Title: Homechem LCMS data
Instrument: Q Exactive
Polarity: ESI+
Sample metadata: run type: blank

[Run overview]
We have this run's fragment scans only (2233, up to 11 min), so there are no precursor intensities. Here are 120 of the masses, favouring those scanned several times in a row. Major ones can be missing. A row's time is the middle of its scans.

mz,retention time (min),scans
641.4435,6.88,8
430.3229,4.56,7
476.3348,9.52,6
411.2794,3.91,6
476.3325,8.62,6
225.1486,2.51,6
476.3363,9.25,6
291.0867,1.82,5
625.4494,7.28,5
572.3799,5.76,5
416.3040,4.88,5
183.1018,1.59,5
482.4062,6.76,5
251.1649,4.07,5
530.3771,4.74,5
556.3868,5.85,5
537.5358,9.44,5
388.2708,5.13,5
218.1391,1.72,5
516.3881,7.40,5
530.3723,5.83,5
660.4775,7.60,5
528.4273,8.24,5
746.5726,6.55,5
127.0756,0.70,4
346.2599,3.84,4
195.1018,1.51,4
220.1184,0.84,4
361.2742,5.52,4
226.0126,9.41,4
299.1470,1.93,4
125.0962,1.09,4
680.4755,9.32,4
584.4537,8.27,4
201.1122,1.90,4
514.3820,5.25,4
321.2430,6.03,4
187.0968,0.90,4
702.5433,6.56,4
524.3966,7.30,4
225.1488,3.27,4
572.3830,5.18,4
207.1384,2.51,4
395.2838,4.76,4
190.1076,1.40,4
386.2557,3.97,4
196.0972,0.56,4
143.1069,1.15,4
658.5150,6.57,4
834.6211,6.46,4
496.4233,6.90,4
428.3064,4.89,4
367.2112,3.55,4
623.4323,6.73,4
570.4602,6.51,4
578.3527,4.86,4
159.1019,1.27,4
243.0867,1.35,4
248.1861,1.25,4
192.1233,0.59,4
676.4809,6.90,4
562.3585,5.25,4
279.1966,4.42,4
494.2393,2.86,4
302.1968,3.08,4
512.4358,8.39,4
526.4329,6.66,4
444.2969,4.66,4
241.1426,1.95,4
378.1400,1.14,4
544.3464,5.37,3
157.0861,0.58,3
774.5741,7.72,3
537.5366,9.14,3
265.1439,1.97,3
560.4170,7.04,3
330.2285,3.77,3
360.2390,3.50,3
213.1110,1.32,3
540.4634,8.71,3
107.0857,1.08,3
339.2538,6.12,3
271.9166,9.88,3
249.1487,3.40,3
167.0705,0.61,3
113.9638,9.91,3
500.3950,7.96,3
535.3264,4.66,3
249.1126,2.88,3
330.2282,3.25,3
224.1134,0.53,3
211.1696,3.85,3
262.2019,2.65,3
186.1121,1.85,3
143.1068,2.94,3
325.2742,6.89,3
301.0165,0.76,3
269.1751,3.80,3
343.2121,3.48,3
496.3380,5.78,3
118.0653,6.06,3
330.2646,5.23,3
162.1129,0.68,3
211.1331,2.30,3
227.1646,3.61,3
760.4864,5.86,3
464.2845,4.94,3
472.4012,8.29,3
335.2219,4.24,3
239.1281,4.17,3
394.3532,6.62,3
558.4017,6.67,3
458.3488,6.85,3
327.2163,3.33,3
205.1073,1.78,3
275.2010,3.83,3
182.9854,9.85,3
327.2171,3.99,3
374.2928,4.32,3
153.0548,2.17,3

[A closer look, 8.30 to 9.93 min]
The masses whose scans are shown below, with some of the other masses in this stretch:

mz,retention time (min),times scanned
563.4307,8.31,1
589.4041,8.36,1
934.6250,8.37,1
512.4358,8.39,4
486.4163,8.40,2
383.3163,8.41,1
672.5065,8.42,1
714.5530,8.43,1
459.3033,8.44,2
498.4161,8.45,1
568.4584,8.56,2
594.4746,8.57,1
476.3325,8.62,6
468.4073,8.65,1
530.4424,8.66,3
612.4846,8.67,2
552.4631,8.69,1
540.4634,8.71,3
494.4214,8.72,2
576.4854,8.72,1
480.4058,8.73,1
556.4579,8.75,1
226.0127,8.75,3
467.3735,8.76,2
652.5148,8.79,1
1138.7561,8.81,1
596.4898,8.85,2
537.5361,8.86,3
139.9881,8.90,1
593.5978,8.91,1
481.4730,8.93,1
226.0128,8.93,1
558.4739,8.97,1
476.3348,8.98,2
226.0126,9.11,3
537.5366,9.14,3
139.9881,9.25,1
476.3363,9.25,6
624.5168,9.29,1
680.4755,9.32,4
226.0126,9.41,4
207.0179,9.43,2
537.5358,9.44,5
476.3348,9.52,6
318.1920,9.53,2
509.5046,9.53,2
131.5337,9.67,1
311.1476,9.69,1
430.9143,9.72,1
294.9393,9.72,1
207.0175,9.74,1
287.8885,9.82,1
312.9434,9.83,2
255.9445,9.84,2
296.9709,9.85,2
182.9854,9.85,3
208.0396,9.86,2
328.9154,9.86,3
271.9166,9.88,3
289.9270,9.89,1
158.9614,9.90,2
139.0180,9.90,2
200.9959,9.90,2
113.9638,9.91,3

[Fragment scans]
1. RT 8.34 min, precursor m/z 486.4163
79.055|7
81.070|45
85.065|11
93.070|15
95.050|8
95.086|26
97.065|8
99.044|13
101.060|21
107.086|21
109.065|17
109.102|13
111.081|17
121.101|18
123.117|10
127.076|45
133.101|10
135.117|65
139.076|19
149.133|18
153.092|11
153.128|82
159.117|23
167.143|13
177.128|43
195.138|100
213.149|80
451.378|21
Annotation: Composition C28H56NO5+; not identified further.
Peak assignments: m/z 451.378 C28H51O4+; m/z 213.149 C12H21O3+; m/z 195.138 C12H19O2+; m/z 177.128 C12H17O+; m/z 167.143 C11H19O+; m/z 159.117 C12H15+; m/z 153.128 C10H17O+; m/z 153.092 C9H13O2+; m/z 149.133 C11H17+; m/z 139.076 C8H11O2+; m/z 135.117 C10H15+; m/z 127.076 C7H11O2+; m/z 123.117 C9H15+; m/z 111.081 C7H11O+; m/z 109.102 C8H13+; m/z 109.065 C7H9O+; m/z 107.086 C8H11+; m/z 101.060 C5H9O2+; m/z 99.044 C5H7O2+; m/z 97.065 C6H9O+; m/z 95.086 C7H11+; m/z 95.050 C6H7O+; m/z 93.070 C7H9+; m/z 85.065 C5H9O+; m/z 81.070 C6H9+; m/z 79.055 C6H7+

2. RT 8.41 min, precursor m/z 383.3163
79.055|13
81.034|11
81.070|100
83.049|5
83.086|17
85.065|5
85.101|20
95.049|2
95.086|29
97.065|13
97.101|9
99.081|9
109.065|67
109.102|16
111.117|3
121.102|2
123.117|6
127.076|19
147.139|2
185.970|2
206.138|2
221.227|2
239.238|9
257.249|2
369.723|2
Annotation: Ion formula probably C23H43O4+.
Peak assignments: m/z 239.238 C16H31O+; m/z 127.076 C7H11O2+; m/z 123.117 C9H15+; m/z 109.102 C8H13+; m/z 109.065 C7H9O+; m/z 99.081 C6H11O+; m/z 97.101 C7H13+; m/z 97.065 C6H9O+; m/z 95.086 C7H11+; m/z 85.101 C6H13+; m/z 85.065 C5H9O+; m/z 83.086 C6H11+; m/z 83.049 C5H7O+; m/z 81.070 C6H9+; m/z 81.034 C5H5O+; m/z 79.055 C6H7+

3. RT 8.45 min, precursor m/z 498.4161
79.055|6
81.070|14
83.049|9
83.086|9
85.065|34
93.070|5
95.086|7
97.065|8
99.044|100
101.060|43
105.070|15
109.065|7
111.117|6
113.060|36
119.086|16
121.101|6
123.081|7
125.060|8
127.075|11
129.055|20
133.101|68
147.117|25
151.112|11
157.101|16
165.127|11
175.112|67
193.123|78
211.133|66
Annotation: Level 4: C29H56NO5+.
Peak assignments: m/z 211.133 C12H19O3+; m/z 193.123 C12H17O2+; m/z 175.112 C12H15O+; m/z 165.127 C11H17O+; m/z 157.101 C12H13+; m/z 151.112 C10H15O+; m/z 129.055 C6H9O3+; m/z 127.075 C7H11O2+; m/z 125.060 C7H9O2+; m/z 119.086 C9H11+; m/z 113.060 C6H9O2+; m/z 111.117 C8H15+; m/z 109.065 C7H9O+; m/z 105.070 C8H9+; m/z 101.060 C5H9O2+; m/z 99.044 C5H7O2+; m/z 97.065 C6H9O+; m/z 95.086 C7H11+; m/z 93.070 C7H9+; m/z 85.065 C5H9O+; m/z 83.086 C6H11+; m/z 83.049 C5H7O+; m/z 81.070 C6H9+; m/z 79.055 C6H7+

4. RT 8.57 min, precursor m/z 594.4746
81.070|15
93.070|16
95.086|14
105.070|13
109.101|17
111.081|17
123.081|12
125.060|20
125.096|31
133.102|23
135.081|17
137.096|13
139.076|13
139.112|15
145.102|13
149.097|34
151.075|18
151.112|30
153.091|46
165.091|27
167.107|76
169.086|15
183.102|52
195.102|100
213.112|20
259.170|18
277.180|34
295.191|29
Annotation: Ion C35H64NO6+, likely [M+NH4]+ of C35H60O6; structure open.
Peak assignments: m/z 295.191 C17H27O4+; m/z 277.180 C17H25O3+; m/z 259.170 C17H23O2+; m/z 213.112 C11H17O4+; m/z 195.102 C11H15O3+; m/z 183.102 C10H15O3+; m/z 169.086 C9H13O3+; m/z 167.107 C10H15O2+; m/z 165.091 C10H13O2+; m/z 153.091 C9H13O2+; m/z 151.112 C10H15O+; m/z 151.075 C9H11O2+; m/z 139.112 C9H15O+; m/z 139.076 C8H11O2+; m/z 137.096 C9H13O+; m/z 125.060 C7H9O2+; m/z 111.081 C7H11O+; m/z 109.101 C8H13+; m/z 105.070 C8H9+; m/z 95.086 C7H11+; m/z 93.070 C7H9+; m/z 81.070 C6H9+

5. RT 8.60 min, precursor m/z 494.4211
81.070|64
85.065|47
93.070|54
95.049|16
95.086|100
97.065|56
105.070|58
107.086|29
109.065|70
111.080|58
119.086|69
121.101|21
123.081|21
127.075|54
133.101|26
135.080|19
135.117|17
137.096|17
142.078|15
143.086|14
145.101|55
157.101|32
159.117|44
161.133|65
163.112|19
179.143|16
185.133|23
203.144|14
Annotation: Ion formula probably C30H56NO4+.
Peak assignments: m/z 203.144 C14H19O+; m/z 185.133 C14H17+; m/z 179.143 C12H19O+; m/z 163.112 C11H15O+; m/z 161.133 C12H17+; m/z 159.117 C12H15+; m/z 157.101 C12H13+; m/z 143.086 C11H11+; m/z 142.078 C11H10+•; m/z 137.096 C9H13O+; m/z 135.117 C10H15+; m/z 127.075 C7H11O2+; m/z 119.086 C9H11+; m/z 111.080 C7H11O+; m/z 109.065 C7H9O+; m/z 107.086 C8H11+; m/z 105.070 C8H9+; m/z 97.065 C6H9O+; m/z 95.086 C7H11+; m/z 95.049 C6H7O+; m/z 93.070 C7H9+; m/z 85.065 C5H9O+; m/z 81.070 C6H9+

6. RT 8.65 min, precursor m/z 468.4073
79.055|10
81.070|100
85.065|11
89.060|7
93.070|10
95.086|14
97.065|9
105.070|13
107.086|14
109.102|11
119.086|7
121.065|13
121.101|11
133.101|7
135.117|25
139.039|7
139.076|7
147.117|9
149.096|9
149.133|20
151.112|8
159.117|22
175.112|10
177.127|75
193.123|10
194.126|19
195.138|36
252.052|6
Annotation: Ion C28H54NO4+, likely [M+NH4]+ of C28H50O4; structure open.
Peak assignments: m/z 195.138 C12H19O2+; m/z 193.123 C12H17O2+; m/z 177.127 C12H17O+; m/z 175.112 C12H15O+; m/z 159.117 C12H15+; m/z 151.112 C10H15O+; m/z 149.133 C11H17+; m/z 139.076 C8H11O2+; m/z 139.039 C7H7O3+; m/z 135.117 C10H15+; m/z 121.065 C8H9O+; m/z 119.086 C9H11+; m/z 109.102 C8H13+; m/z 107.086 C8H11+; m/z 105.070 C8H9+; m/z 97.065 C6H9O+; m/z 95.086 C7H11+; m/z 93.070 C7H9+; m/z 85.065 C5H9O+; m/z 81.070 C6H9+; m/z 79.055 C6H7+

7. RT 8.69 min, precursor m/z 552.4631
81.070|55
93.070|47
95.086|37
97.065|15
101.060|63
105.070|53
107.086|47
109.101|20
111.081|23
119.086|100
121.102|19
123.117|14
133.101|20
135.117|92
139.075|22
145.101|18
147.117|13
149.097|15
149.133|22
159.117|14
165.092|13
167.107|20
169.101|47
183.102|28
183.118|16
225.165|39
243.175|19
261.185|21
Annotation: C33H62NO5+ fits the precursor's mass; [M+NH4]+ of C33H58O5. Structure not assigned.
Peak assignments: m/z 261.185 C17H25O2+; m/z 243.175 C17H23O+; m/z 225.165 C17H21+; m/z 183.118 C14H15+; m/z 183.102 C10H15O3+; m/z 169.101 C13H13+; m/z 167.107 C10H15O2+; m/z 165.092 C10H13O2+; m/z 159.117 C12H15+; m/z 149.133 C11H17+; m/z 139.075 C8H11O2+; m/z 135.117 C10H15+; m/z 123.117 C9H15+; m/z 119.086 C9H11+; m/z 111.081 C7H11O+; m/z 109.101 C8H13+; m/z 107.086 C8H11+; m/z 105.070 C8H9+; m/z 101.060 C5H9O2+; m/z 97.065 C6H9O+; m/z 95.086 C7H11+; m/z 93.070 C7H9+; m/z 81.070 C6H9+

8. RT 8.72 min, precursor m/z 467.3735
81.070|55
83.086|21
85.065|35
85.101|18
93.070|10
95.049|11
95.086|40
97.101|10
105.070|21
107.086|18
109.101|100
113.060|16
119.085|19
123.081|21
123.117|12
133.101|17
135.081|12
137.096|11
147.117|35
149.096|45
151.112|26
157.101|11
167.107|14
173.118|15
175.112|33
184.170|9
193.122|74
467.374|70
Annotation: Precursor ion composition C28H51O5+; no structure assigned.
Peak assignments: m/z 467.374 precursor; m/z 193.122 C12H17O2+; m/z 175.112 C12H15O+; m/z 173.118 C9H17O3+; m/z 167.107 C10H15O2+; m/z 157.101 C12H13+; m/z 151.112 C10H15O+; m/z 137.096 C9H13O+; m/z 123.117 C9H15+; m/z 119.085 C9H11+; m/z 113.060 C6H9O2+; m/z 109.101 C8H13+; m/z 107.086 C8H11+; m/z 105.070 C8H9+; m/z 97.101 C7H13+; m/z 95.086 C7H11+; m/z 95.049 C6H7O+; m/z 93.070 C7H9+; m/z 85.101 C6H13+; m/z 85.065 C5H9O+; m/z 83.086 C6H11+; m/z 81.070 C6H9+

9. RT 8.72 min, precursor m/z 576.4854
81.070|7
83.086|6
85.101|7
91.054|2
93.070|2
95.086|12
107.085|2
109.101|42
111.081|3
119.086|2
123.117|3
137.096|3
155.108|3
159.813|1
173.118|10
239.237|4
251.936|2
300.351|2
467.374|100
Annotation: Fragments with one fitting formula: 173.118 C9H17O3+, 109.101 C8H13+, 95.086 C7H11+, 85.101 C6H13+, 83.086 C6H11+, 81.070 C6H9+. Ranked ion formulas (unconfirmed): C32H66NO7+, score 0.45. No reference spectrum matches.

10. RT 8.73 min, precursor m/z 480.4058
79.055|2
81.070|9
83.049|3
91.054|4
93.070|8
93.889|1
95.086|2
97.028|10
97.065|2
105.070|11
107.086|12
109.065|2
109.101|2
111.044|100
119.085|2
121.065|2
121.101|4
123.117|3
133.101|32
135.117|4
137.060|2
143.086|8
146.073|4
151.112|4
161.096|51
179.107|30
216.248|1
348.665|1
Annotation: Composition C29H54NO4+; not identified further.
Peak assignments: m/z 179.107 C11H15O2+; m/z 161.096 C11H13O+; m/z 143.086 C11H11+; m/z 111.044 C6H7O2+; m/z 107.086 C8H11+; m/z 105.070 C8H9+; m/z 97.028 C5H5O2+; m/z 93.070 C7H9+; m/z 91.054 C7H7+; m/z 81.070 C6H9+

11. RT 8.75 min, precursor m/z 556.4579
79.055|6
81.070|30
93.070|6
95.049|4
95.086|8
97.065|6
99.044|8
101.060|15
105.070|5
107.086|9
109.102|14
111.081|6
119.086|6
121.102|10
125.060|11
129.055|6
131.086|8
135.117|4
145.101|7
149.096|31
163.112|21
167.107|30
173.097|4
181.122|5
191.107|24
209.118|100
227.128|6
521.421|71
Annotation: Ion C32H62NO6+, likely [M+NH4]+ of C32H58O6; structure open.
Peak assignments: m/z 521.421 C32H57O5+; m/z 227.128 C12H19O4+; m/z 209.118 C12H17O3+; m/z 191.107 C12H15O2+; m/z 181.122 C11H17O2+; m/z 167.107 C10H15O2+; m/z 163.112 C11H15O+; m/z 135.117 C10H15+; m/z 131.086 C10H11+; m/z 129.055 C6H9O3+; m/z 125.060 C7H9O2+; m/z 119.086 C9H11+; m/z 111.081 C7H11O+; m/z 109.102 C8H13+; m/z 107.086 C8H11+; m/z 105.070 C8H9+; m/z 101.060 C5H9O2+; m/z 99.044 C5H7O2+; m/z 97.065 C6H9O+; m/z 95.086 C7H11+; m/z 93.070 C7H9+; m/z 81.070 C6H9+; m/z 79.055 C6H7+

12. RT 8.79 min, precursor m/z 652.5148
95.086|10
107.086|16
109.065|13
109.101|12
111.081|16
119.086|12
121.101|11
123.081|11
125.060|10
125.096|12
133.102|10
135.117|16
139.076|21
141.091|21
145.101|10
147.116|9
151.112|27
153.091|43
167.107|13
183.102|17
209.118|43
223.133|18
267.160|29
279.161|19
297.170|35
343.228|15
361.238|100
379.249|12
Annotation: Ion C38H70NO7+, likely [M+NH4]+ of C38H66O7; structure open.
Peak assignments: m/z 379.249 C22H35O5+; m/z 343.228 C22H31O3+; m/z 297.170 C16H25O5+; m/z 279.161 C16H23O4+; m/z 267.160 C15H23O4+; m/z 223.133 C13H19O3+; m/z 209.118 C12H17O3+; m/z 183.102 C10H15O3+; m/z 167.107 C10H15O2+; m/z 153.091 C9H13O2+; m/z 151.112 C10H15O+; m/z 141.091 C8H13O2+; m/z 139.076 C8H11O2+; m/z 135.117 C10H15+; m/z 125.060 C7H9O2+; m/z 119.086 C9H11+; m/z 111.081 C7H11O+; m/z 109.101 C8H13+; m/z 109.065 C7H9O+; m/z 107.086 C8H11+; m/z 95.086 C7H11+

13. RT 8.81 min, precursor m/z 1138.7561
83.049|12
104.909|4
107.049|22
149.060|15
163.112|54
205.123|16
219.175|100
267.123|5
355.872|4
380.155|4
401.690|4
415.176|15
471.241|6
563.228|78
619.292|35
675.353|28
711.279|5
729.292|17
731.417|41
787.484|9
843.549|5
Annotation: Ion formula probably C69H104NO12+.
Structure candidates for C69H100O12 [M+NH4]+, most likely first: 0.11 CC(C)(C)c1cc(CCC(=O)OC(OC(=O)CCc2cc(C(C)(C)C)c(O)c(C(C)(C)C)c2)(OC(=O)CCc2cc(C(C)(C)C)c(O)c(C(C)(C)C)c2)OC(=O)CCc2cc(C(C)(C)C)c(O)c(C(C)(C)C)c2)cc(C(C)(C)C)c1O; 0.09 CC(C)(C)c1cc(CCC(=O)OCC(COC(=O)CCc2cc(C(C)(C)C)c(O)c(C(C)(C)C)c2)(COC(=O)CCc2cc(C(C)(C)C)c(O)c(C(C)(C)C)c2)COC(=O)CCc2cc(C(C)(C)C)c(O)c(C(C)(C)C)c2)ccc1O; 0.80 not listed
Peak assignments: m/z 731.417 C44H59O9+; m/z 729.292 C41H45O12+; m/z 675.353 C40H51O9+; m/z 415.176 C23H27O7+; m/z 267.123 C14H19O5+; m/z 219.175 C15H23O+; m/z 205.123 C13H17O2+; m/z 163.112 C11H15O+; m/z 149.060 C9H9O2+; m/z 107.049 C7H7O+; m/z 83.049 C5H7O+

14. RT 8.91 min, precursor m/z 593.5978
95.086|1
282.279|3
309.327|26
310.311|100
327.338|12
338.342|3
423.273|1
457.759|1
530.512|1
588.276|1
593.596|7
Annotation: Likely CCCCCCCCCCCCCCCCCC(=O)NCCNC(=O)CCCCCCCCCCCCCCCCC or a close isomer (C38H76N2O2, [M+H]+). Likely class: Fatty Acyls.
Peak assignments: m/z 593.596 precursor; m/z 327.338 C20H43N2O+; m/z 310.311 C20H40NO+; m/z 309.327 C20H41N2+

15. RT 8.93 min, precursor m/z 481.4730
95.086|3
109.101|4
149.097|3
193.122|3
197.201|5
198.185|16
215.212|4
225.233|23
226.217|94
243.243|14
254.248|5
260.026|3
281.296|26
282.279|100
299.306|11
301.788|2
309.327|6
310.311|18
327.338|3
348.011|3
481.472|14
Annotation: Ion C30H61N2O2+, likely [M+H]+ of C30H60N2O2; structure open.
Structure candidates for C30H60N2O2 [M+H]+, most likely first: 0.18 CCCCCCCCCCCCCCCC(=O)NCCNC(=O)CCCCCCCCCCC (in silico); 0.82 not listed
Peak assignments: m/z 481.472 precursor; m/z 310.311 C20H40NO+; m/z 309.327 C20H41N2+; m/z 299.306 C18H39N2O+; m/z 282.279 C18H36NO+; m/z 281.296 C18H37N2+; m/z 254.248 C16H32NO+; m/z 243.243 C14H31N2O+; m/z 226.217 C14H28NO+; m/z 225.233 C14H29N2+; m/z 215.212 C12H27N2O+; m/z 198.185 C12H24NO+; m/z 197.201 C12H25N2+; m/z 109.101 C8H13+

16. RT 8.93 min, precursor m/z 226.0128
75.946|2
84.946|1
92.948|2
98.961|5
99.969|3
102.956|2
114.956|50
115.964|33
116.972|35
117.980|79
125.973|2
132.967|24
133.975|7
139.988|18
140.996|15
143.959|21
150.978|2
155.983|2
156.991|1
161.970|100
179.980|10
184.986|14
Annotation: Likely inorganic or metal-containing ion.

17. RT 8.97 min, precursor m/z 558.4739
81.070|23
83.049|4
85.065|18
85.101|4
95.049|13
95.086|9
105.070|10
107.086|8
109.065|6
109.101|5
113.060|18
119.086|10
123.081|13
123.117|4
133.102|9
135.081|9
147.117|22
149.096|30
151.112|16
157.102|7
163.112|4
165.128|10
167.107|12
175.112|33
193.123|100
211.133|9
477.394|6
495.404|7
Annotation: Formula only (level 4): C32H60O6, [M+NH4]+.
Peak assignments: m/z 495.404 C30H55O5+; m/z 477.394 C30H53O4+; m/z 211.133 C12H19O3+; m/z 193.123 C12H17O2+; m/z 175.112 C12H15O+; m/z 167.107 C10H15O2+; m/z 165.128 C11H17O+; m/z 163.112 C11H15O+; m/z 157.102 C12H13+; m/z 151.112 C10H15O+; m/z 123.117 C9H15+; m/z 119.086 C9H11+; m/z 113.060 C6H9O2+; m/z 109.101 C8H13+; m/z 109.065 C7H9O+; m/z 107.086 C8H11+; m/z 105.070 C8H9+; m/z 95.086 C7H11+; m/z 95.049 C6H7O+; m/z 85.101 C6H13+; m/z 85.065 C5H9O+; m/z 83.049 C5H7O+; m/z 81.070 C6H9+

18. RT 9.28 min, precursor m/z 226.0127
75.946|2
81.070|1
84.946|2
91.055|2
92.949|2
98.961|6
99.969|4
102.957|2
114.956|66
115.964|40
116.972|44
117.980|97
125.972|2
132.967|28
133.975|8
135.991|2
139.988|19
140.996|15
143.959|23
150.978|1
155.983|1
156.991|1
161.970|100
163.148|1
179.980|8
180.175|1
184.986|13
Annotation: Likely inorganic or metal-containing ion.

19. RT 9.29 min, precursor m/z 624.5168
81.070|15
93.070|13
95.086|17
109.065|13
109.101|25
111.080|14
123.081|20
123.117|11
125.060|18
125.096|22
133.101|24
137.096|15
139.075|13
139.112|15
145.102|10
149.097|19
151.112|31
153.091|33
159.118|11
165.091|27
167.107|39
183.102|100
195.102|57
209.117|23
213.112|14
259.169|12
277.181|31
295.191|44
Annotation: Ion formula probably C37H70NO6+.
Peak assignments: m/z 295.191 C17H27O4+; m/z 277.181 C17H25O3+; m/z 259.169 C17H23O2+; m/z 213.112 C11H17O4+; m/z 209.117 C12H17O3+; m/z 195.102 C11H15O3+; m/z 183.102 C10H15O3+; m/z 167.107 C10H15O2+; m/z 165.091 C10H13O2+; m/z 159.118 C12H15+; m/z 153.091 C9H13O2+; m/z 151.112 C10H15O+; m/z 139.112 C9H15O+; m/z 139.075 C8H11O2+; m/z 137.096 C9H13O+; m/z 125.060 C7H9O2+; m/z 123.117 C9H15+; m/z 111.080 C7H11O+; m/z 109.101 C8H13+; m/z 109.065 C7H9O+; m/z 95.086 C7H11+; m/z 93.070 C7H9+; m/z 81.070 C6H9+

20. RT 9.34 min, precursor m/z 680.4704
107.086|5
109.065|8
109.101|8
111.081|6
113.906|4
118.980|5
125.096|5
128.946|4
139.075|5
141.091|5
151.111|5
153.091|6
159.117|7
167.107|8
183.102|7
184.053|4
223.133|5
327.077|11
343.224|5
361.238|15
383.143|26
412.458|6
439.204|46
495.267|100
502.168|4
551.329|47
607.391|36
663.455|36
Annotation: Fragments with one fitting formula: 167.107 C10H15O2+, 159.117 C12H15+, 141.091 C8H13O2+, 111.081 C7H11O+, 109.101 C8H13+, 109.065 C7H9O+, 107.086 C8H11+. No formula scored well. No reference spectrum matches.

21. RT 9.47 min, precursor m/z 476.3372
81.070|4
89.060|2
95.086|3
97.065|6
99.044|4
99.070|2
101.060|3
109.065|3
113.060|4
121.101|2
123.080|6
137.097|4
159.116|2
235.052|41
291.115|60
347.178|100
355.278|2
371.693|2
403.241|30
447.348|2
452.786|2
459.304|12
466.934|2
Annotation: Fragments with one fitting formula: 97.065 C6H9O+. No formula scored well. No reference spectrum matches.

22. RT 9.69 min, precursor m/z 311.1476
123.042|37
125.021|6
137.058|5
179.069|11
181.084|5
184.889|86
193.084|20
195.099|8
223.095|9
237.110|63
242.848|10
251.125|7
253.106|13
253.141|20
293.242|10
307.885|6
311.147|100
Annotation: Ion C14H24NaO6+, likely [M+Na]+ of C14H24O6; structure open.
Peak assignments: m/z 311.147 precursor; m/z 253.141 C12H22NaO4+; m/z 253.106 C11H18NaO5+; m/z 251.125 C12H20NaO4+; m/z 237.110 C11H18NaO4+; m/z 223.095 C10H16NaO4+; m/z 195.099 C9H16NaO3+; m/z 193.084 C9H14NaO3+; m/z 181.084 C8H14NaO3+; m/z 179.069 C8H12NaO3+; m/z 137.058 C6H10NaO2+; m/z 125.021 C4H6NaO3+; m/z 123.042 C5H8NaO2+

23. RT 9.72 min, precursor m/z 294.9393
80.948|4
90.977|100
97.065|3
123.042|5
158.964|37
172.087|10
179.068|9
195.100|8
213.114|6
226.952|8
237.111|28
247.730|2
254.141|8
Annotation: Likely salt cluster ion.

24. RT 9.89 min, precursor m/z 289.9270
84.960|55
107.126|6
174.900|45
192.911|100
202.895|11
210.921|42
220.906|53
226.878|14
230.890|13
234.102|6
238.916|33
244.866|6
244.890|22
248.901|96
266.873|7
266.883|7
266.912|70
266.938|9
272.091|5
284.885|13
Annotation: Likely inorganic or metal-containing ion.

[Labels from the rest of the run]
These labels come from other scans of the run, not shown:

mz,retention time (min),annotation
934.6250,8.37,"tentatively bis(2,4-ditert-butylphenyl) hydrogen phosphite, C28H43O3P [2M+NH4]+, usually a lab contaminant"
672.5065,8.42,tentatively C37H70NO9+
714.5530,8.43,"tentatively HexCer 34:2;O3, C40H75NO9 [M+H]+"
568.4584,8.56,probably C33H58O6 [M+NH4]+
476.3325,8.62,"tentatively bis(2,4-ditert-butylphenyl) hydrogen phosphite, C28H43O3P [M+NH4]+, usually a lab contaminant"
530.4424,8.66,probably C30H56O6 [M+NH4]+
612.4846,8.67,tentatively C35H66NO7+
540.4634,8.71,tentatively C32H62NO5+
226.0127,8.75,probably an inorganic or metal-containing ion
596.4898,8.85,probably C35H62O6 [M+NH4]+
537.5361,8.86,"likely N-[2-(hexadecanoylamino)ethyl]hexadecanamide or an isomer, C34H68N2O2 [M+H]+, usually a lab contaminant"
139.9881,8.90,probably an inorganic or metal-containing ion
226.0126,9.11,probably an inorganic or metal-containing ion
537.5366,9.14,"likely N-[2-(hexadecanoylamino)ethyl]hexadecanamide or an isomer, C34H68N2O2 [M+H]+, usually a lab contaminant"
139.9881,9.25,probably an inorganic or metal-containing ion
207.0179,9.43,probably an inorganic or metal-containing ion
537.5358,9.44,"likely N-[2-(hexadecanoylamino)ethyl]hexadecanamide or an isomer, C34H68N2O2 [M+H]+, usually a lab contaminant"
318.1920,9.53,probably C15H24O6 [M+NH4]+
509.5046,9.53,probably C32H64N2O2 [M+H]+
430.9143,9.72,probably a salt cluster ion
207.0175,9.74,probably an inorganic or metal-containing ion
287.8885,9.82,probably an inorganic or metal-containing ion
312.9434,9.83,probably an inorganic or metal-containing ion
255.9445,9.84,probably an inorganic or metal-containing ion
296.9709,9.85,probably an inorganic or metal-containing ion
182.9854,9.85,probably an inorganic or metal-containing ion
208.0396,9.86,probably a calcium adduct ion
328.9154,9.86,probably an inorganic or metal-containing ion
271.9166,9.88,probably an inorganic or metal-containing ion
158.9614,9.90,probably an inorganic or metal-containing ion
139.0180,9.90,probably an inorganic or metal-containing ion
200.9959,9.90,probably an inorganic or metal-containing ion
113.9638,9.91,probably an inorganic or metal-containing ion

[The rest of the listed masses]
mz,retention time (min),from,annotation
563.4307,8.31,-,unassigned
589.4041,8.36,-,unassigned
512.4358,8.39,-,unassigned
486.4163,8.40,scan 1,C28H56NO5+
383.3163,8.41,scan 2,tentatively C23H43O4+
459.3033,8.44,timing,"probably [M+H]+ of the molecule that gives 934.6250 (C28H43O3P), usually a lab contaminant"
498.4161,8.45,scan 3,C29H56NO5+
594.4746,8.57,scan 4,probably C35H60O6 [M+NH4]+
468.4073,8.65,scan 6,probably C28H50O4 [M+NH4]+
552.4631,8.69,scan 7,probably C33H58O5 [M+NH4]+
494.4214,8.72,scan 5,tentatively C30H56NO4+
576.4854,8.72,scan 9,unassigned
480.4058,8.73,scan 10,C29H54NO4+
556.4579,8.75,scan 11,probably C32H58O6 [M+NH4]+
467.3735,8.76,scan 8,C28H51O5+
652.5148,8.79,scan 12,probably C38H66O7 [M+NH4]+
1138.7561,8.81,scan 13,tentatively C69H104NO12+
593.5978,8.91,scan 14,"likely CCCCCCCCCCCCCCCCCC(=O)NCCNC(=O)CCCCCCCCCCCCCCCCC or an isomer, C38H76N2O2 [M+H]+, usually a lab contaminant"
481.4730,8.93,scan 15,probably C30H60N2O2 [M+H]+
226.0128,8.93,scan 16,probably an inorganic or metal-containing ion
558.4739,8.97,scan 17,probably C32H60O6 [M+NH4]+
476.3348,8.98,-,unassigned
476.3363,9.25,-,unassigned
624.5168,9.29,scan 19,tentatively C37H70NO6+
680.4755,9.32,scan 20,unassigned
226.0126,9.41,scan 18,probably an inorganic or metal-containing ion
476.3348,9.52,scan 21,unassigned
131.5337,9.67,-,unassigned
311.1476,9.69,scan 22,probably C14H24O6 [M+Na]+
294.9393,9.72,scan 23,probably a salt cluster ion
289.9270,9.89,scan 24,probably an inorganic or metal-containing ion

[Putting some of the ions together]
- At 8.37 min, 2 masses probably come from one molecule, tentatively bis(2,4-ditert-butylphenyl) hydrogen phosphite (C28H43O3P), usually a lab contaminant: 934.6250 [2M+NH4]+ and 459.3033 [M+H]+.